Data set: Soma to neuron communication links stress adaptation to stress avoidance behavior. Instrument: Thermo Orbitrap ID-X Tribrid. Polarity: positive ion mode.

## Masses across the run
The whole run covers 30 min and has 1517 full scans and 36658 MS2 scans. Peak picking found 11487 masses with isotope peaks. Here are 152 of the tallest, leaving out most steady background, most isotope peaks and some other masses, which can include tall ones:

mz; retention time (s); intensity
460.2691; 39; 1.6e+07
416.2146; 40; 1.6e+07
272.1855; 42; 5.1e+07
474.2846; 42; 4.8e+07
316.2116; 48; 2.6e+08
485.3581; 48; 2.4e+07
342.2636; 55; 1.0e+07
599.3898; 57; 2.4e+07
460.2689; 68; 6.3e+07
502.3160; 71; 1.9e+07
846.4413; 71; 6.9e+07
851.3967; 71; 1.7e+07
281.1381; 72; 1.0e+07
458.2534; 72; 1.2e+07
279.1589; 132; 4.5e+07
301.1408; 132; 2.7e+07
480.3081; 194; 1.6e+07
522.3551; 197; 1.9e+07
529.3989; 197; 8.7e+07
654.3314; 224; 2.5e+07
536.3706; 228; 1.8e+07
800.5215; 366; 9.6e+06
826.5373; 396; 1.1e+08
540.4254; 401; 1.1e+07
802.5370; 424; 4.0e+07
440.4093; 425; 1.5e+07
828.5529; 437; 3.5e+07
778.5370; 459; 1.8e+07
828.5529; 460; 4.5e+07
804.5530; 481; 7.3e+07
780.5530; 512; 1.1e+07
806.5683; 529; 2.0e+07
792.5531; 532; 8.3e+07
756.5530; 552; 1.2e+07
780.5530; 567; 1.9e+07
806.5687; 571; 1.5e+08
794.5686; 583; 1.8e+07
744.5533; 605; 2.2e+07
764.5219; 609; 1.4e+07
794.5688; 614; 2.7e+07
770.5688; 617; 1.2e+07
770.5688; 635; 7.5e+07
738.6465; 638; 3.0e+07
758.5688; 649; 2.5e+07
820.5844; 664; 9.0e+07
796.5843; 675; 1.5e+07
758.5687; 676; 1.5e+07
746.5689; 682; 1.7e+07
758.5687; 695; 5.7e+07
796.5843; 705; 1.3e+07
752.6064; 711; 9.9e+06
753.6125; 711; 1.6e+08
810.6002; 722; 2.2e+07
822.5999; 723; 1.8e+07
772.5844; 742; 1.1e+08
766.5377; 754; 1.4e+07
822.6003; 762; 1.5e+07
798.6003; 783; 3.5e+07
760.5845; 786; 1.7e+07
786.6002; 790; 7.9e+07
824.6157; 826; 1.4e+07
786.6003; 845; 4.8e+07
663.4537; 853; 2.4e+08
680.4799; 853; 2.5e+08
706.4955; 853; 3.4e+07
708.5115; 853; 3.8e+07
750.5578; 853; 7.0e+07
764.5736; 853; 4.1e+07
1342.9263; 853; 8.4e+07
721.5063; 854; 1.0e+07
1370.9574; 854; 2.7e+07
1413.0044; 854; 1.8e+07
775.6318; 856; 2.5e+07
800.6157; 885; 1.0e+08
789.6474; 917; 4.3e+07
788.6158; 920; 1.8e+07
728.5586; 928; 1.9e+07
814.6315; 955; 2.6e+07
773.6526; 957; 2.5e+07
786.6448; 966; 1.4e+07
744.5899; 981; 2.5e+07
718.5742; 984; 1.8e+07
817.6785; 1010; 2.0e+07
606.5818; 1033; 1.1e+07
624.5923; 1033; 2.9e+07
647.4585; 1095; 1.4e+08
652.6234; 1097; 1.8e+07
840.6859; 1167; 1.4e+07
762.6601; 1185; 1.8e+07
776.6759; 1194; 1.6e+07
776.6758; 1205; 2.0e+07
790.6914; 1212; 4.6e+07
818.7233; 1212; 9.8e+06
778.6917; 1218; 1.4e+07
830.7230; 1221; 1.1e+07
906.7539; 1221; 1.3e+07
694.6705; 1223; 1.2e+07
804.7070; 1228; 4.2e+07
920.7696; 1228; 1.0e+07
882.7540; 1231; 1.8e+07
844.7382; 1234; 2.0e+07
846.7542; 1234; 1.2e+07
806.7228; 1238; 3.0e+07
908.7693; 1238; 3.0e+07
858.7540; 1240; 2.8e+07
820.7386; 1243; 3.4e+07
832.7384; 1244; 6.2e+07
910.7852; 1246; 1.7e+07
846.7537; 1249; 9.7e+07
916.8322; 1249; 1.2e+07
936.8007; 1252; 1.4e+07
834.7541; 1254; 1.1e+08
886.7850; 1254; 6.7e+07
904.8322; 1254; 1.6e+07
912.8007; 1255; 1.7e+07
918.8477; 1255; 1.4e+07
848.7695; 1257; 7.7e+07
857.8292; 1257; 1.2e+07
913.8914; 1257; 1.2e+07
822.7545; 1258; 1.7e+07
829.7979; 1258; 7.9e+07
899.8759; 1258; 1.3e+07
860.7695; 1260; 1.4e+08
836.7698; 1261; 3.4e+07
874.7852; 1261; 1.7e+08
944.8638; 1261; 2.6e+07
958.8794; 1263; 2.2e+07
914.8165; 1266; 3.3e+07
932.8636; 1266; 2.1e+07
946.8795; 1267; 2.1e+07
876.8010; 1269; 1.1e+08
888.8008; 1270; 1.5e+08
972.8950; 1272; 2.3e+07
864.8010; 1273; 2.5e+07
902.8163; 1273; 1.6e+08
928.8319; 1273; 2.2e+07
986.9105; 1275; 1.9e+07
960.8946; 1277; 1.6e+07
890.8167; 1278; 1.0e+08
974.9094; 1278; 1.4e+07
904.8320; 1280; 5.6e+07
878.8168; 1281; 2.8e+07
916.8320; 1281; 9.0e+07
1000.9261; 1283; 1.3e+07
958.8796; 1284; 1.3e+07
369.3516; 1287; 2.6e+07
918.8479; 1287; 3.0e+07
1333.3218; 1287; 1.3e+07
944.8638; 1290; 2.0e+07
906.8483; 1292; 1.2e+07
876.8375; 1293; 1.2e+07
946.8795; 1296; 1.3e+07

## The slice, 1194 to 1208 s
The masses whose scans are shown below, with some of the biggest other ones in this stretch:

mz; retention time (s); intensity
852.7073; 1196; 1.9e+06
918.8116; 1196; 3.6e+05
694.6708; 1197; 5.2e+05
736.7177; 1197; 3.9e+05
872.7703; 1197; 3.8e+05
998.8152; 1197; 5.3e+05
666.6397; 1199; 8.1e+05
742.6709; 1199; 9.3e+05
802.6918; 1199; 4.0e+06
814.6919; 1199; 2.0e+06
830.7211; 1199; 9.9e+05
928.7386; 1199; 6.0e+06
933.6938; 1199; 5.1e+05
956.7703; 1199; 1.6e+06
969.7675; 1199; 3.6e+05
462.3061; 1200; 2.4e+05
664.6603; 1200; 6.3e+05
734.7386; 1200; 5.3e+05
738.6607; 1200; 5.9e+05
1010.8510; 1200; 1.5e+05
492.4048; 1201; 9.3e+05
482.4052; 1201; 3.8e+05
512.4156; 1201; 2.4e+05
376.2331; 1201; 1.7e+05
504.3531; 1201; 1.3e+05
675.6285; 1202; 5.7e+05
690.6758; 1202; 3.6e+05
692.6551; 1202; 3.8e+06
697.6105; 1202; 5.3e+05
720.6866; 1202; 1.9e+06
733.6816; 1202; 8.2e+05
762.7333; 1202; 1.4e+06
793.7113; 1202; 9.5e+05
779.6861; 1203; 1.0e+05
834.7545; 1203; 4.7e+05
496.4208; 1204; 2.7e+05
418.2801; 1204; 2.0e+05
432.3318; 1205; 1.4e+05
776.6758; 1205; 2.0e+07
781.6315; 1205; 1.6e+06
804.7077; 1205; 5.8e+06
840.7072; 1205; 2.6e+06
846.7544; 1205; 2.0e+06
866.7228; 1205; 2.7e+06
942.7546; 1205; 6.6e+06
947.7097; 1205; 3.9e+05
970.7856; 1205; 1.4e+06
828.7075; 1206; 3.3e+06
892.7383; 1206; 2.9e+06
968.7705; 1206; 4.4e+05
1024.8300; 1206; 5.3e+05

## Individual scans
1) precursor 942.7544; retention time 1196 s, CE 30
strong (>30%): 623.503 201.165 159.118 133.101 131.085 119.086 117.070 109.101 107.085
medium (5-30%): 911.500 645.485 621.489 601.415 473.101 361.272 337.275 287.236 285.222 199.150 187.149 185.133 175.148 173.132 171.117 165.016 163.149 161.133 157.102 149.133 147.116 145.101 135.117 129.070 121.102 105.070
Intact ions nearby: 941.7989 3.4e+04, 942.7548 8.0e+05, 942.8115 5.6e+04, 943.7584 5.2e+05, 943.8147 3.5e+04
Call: The ion is C61H100NO6+. Class: Glycerolipids.
Assigned peaks: 105.070: C8H9+; 107.085: C8H11+; 109.101: C8H13+; 117.070: C9H9+; 119.086: C9H11+; 121.102: C9H13+; 129.070: C10H9+; 131.085: C10H11+; 133.101: C10H13+; 135.117: C10H15+; 145.101: C11H13+; 147.116: C11H15+; 149.133: C11H17+; 157.102: C12H13+; 161.133: C12H17+; 163.149: C12H19+; 171.117: C13H15+; 173.132: C13H17+; 175.148: C13H19+; 187.149: C14H19+; 285.222: C20H29O+; 287.236: C20H31O+; 337.275: C24H35N+•; 621.489: C44H63NO+•; 623.503: C41H67O4+; 645.485: C43H65O4+

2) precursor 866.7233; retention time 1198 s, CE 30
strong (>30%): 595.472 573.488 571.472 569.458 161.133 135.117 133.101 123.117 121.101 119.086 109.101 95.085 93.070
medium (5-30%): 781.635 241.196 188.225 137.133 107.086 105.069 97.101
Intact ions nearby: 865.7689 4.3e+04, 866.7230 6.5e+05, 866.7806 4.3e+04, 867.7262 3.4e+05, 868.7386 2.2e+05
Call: The ion is C55H96NO6+.
Assigned peaks: 93.070: C7H9+; 95.085: C7H11+; 97.101: C7H13+; 105.069: C8H9+; 107.086: C8H11+; 109.101: C8H13+; 119.086: C9H11+; 121.101: C9H13+; 123.117: C9H15+; 133.101: C10H13+; 135.117: C10H15+; 137.133: C10H17+; 161.133: C12H17+; 571.472: C37H63O4+; 573.488: C37H65O4+; 595.472: C39H63O4+

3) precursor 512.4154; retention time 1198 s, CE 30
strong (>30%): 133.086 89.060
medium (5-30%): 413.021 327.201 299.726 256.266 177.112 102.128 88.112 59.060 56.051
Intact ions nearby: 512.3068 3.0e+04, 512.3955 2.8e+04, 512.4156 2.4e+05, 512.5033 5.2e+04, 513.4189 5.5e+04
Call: The ion is C26H58NO8+. Class: Organooxygen compounds.
Assigned peaks: 89.060: C4H9O2+; 133.086: C6H13O3+; 177.112: C8H17O4+; 327.201: C14H31O8+ loss of C12H27N

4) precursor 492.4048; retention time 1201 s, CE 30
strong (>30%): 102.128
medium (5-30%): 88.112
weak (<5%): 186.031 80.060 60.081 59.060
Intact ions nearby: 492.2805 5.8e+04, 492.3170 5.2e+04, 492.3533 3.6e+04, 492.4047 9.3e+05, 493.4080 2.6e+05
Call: Tentative composition C30H54NO4+.
Assigned peaks: 88.112: C5H14N+; 102.128: C6H16N+

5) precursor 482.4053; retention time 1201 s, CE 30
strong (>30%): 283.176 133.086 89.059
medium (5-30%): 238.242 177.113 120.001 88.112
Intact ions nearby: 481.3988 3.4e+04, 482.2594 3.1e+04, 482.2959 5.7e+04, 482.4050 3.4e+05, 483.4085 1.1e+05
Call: The ion is C25H56NO7+. Class: Organooxygen compounds.

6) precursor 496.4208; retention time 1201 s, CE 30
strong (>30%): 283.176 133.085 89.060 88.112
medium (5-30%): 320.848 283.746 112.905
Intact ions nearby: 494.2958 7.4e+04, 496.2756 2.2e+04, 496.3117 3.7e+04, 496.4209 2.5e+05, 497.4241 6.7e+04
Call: The ion is C26H58NO7+.

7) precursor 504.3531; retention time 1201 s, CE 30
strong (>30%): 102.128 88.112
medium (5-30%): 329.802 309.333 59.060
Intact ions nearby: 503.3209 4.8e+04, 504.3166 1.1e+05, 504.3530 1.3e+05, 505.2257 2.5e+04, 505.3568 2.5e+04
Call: Fragments with one fitting formula: 102.128 C6H16N+, 88.112 C5H14N+, 59.060 C2H7N2+. The spectrum may be mixed.

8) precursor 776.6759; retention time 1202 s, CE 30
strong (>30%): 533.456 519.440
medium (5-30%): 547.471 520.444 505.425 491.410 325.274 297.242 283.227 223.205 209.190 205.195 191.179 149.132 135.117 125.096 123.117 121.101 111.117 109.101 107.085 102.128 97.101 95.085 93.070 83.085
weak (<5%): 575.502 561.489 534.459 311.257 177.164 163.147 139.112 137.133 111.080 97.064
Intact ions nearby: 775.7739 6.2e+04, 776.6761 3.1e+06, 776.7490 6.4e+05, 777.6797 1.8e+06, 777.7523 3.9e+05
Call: The ion is C48H90NO6+. Class: Glycerolipids.
Assigned peaks: 83.085: C6H11+; 93.070: C7H9+; 95.085: C7H11+; 97.064: C6H9O+; 97.101: C7H13+; 107.085: C8H11+; 109.101: C8H13+; 111.080: C7H11O+; 111.117: C8H15+; 121.101: C9H13+; 123.117: C9H15+; 125.096: C8H13O+; 135.117: C10H15+; 137.133: C10H17+; 149.132: C11H17+; 163.147: C12H19+; 191.179: C14H23+; 205.195: C15H25+; 209.190: C14H25O+; 223.205: C15H27O+; 283.227: C17H31O3+; 297.242: C18H33O3+; 325.274: C20H37O3+; 491.410: C31H55O4+; 505.425: C32H57O4+; 519.440: C33H59O4+; 533.456: C34H61O4+; 547.471: C35H63O4+

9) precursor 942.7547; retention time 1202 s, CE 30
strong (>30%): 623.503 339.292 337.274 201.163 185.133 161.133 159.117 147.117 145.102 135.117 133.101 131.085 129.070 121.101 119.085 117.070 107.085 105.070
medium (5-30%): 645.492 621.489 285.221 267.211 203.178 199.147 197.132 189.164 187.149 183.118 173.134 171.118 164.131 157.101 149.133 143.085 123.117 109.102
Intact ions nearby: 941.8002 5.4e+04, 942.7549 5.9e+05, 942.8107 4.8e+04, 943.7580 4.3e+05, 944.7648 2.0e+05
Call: The ion is C61H100NO6+. Class: Glycerolipids.
Assigned peaks: 105.070: C8H9+; 107.085: C8H11+; 109.102: C8H13+; 117.070: C9H9+; 119.085: C9H11+; 121.101: C9H13+; 123.117: C9H15+; 129.070: C10H9+; 131.085: C10H11+; 133.101: C10H13+; 135.117: C10H15+; 143.085: C11H11+; 145.102: C11H13+; 147.117: C11H15+; 149.133: C11H17+; 157.101: C12H13+; 159.117: C12H15+; 161.133: C12H17+; 189.164: C14H21+; 197.132: C15H17+; 199.147: C15H19+; 201.163: C15H21+; 203.178: C15H23+; 267.211: C20H27+; 285.221: C20H29O+; 337.274: C21H37O3+; 339.292: C24H37N+•; 621.489: C44H63NO+•; 623.503: C41H67O4+

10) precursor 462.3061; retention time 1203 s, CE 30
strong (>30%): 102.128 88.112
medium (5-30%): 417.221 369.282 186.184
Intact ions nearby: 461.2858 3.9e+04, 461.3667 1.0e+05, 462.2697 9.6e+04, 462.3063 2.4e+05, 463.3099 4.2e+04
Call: Fragments with one fitting formula: 102.128 C6H16N+, 88.112 C5H14N+.

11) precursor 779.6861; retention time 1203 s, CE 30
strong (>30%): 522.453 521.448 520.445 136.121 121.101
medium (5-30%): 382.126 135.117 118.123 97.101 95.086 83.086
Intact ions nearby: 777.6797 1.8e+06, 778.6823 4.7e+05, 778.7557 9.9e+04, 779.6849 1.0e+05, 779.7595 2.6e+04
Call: Tentative composition C47H91N2O6+. This ion alone may not settle the call.
Assigned peaks: 83.086: C6H11+; 95.086: C7H11+; 97.101: C7H13+; 118.123: C6H16NO+; 121.101: C9H13+; 135.117: C10H15+

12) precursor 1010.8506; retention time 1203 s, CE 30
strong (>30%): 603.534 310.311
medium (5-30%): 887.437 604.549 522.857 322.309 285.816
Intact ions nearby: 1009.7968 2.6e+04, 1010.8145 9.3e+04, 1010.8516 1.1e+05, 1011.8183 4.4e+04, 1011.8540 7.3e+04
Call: The ion is C60H117NO8P+.
Assigned peaks: 310.311: C20H40NO+; 322.309: C21H40NO+; 603.534: C39H71O4+

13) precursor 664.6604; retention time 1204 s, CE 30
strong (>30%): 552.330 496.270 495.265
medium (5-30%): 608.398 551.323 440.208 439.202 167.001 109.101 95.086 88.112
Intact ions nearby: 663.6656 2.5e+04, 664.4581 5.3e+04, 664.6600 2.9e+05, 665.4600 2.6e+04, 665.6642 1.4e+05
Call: Tentative composition C43H86NO3+. Much of the strong signal is not assigned to this ion.

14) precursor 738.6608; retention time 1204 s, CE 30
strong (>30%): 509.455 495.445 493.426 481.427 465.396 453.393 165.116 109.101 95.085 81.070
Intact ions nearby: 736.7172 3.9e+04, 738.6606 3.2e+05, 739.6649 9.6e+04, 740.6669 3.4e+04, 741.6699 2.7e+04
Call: Tentative composition C45H88NO6+.

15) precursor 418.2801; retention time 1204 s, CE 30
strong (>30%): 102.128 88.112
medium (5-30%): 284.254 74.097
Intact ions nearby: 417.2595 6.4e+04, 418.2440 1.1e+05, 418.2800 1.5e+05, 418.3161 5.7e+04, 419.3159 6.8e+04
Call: Tentative composition C21H40NO7+. This scan alone may not settle the call. The spectrum may be mixed.
Assigned peaks: 74.097: C4H12N+; 88.112: C5H14N+; 102.128: C6H16N+

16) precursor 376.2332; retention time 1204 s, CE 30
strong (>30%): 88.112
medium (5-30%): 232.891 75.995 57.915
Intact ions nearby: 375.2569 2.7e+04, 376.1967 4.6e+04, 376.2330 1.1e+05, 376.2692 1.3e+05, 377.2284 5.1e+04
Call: Tentative composition C18H34NO7+. This scan alone may not settle the call. The spectrum may be mixed.
Assigned peaks: 88.112: C5H14N+

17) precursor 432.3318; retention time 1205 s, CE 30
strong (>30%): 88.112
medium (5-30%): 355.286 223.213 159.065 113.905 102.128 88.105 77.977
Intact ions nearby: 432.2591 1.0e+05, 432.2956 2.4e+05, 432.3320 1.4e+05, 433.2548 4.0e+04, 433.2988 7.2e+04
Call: Tentative composition C23H46NO6+. This spectrum alone may not be enough to confirm it. The spectrum may be mixed.
Assigned peaks: 159.065: C7H11O4+

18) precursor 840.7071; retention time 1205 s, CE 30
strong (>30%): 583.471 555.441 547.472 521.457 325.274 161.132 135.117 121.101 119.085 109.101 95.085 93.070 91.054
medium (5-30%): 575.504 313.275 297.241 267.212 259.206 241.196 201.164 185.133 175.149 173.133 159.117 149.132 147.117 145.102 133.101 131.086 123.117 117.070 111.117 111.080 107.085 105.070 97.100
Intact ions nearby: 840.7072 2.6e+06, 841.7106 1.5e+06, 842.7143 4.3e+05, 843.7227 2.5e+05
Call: The ion is C53H94NO6+. Class: Glycerolipids.
Assigned peaks: 91.054: C7H7+; 93.070: C7H9+; 95.085: C7H11+; 97.100: C7H13+; 105.070: C8H9+; 107.085: C8H11+; 109.101: C8H13+; 111.080: C7H11O+; 111.117: C8H15+; 117.070: C9H9+; 119.085: C9H11+; 121.101: C9H13+; 123.117: C9H15+; 131.086: C10H11+; 133.101: C10H13+; 135.117: C10H15+; 145.102: C11H13+; 147.117: C11H15+; 149.132: C11H17+; 159.117: C12H15+; 161.132: C12H17+; 173.133: C13H17+; 185.133: C14H17+; 201.164: C15H21+; 259.206: C18H27O+; 297.241: C18H33O3+; 325.274: C20H37O3+; 521.457: C36H59NO+•; 547.472: C35H63O4+; 555.441: C36H59O4+; 575.504: C37H67O4+; 583.471: C38H63O4+

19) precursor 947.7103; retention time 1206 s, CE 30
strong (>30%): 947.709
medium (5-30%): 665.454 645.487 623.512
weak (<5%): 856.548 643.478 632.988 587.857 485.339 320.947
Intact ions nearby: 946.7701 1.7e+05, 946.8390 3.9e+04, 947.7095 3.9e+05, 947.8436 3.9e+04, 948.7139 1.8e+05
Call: Tentative composition C61H96NaO6+.
Assigned peaks: 485.339: C32H46NaO2+; 645.487: C43H65O4+; 947.709: C61H96NaO6+ (precursor)

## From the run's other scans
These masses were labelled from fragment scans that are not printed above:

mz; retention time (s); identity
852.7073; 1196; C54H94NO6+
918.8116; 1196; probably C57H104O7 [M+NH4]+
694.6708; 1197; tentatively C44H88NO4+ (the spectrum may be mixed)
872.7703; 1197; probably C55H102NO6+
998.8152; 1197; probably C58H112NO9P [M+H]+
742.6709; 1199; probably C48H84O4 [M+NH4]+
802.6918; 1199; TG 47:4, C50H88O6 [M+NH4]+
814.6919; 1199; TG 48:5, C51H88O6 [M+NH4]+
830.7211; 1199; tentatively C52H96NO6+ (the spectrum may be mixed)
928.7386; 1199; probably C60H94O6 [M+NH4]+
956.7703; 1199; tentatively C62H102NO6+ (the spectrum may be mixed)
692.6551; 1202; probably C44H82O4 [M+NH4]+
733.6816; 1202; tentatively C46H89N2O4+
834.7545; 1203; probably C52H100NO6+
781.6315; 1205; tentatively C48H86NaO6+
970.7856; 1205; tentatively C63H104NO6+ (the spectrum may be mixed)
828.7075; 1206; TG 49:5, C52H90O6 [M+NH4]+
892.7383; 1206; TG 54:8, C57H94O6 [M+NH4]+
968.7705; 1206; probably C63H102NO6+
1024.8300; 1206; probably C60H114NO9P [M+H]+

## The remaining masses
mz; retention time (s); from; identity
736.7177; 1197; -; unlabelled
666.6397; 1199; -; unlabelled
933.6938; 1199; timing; probably [M+Na]+ of the molecule that gives 928.7386 (C60H94O6)
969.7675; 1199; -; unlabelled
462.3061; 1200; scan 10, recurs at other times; unlabelled (perhaps background, or a peak's tail)
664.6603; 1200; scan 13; tentatively C43H86NO3+ (the spectrum may be mixed)
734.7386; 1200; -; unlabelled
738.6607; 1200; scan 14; tentatively C45H88NO6+
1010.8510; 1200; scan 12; C60H117NO8P+
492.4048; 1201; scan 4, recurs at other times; tentatively C30H54NO4+ (perhaps background, or a peak's tail)
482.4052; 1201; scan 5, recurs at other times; C25H56NO7+ (perhaps background, or a peak's tail)
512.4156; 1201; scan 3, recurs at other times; C26H58NO8+ (perhaps background, or a peak's tail)
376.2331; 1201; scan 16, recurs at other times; tentatively C18H34NO7+ (the spectrum may be mixed) (perhaps background, or a peak's tail)
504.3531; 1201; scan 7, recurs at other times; unlabelled (perhaps background, or a peak's tail)
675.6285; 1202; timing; probably [M+H]+ of the molecule that gives 692.6551 (C44H82O4)
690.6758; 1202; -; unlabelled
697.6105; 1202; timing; probably [M+Na]+ of the molecule that gives 692.6551 (C44H82O4)
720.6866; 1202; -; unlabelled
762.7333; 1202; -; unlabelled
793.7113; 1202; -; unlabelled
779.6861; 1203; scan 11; tentatively C47H91N2O6+
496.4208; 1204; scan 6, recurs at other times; C26H58NO7+ (perhaps background, or a peak's tail)
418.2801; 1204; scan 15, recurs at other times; tentatively C21H40NO7+ (the spectrum may be mixed) (perhaps background, or a peak's tail)
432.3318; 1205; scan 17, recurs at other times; tentatively C23H46NO6+ (the spectrum may be mixed) (perhaps background, or a peak's tail)
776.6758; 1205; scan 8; C48H90NO6+
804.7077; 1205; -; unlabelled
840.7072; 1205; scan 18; C53H94NO6+
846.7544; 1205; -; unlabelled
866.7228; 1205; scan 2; C55H96NO6+
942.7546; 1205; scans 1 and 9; C61H100NO6+
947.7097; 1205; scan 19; tentatively C61H96NaO6+

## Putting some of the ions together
- At 1199 s, 2 masses probably come from one molecule, C60H94O6: 928.7386 [M+NH4]+ and 933.6938 [M+Na]+.
- At 1202 s, 3 masses probably come from one molecule, C44H82O4: 692.6551 [M+NH4]+, 675.6285 [M+H]+ and 697.6105 [M+Na]+.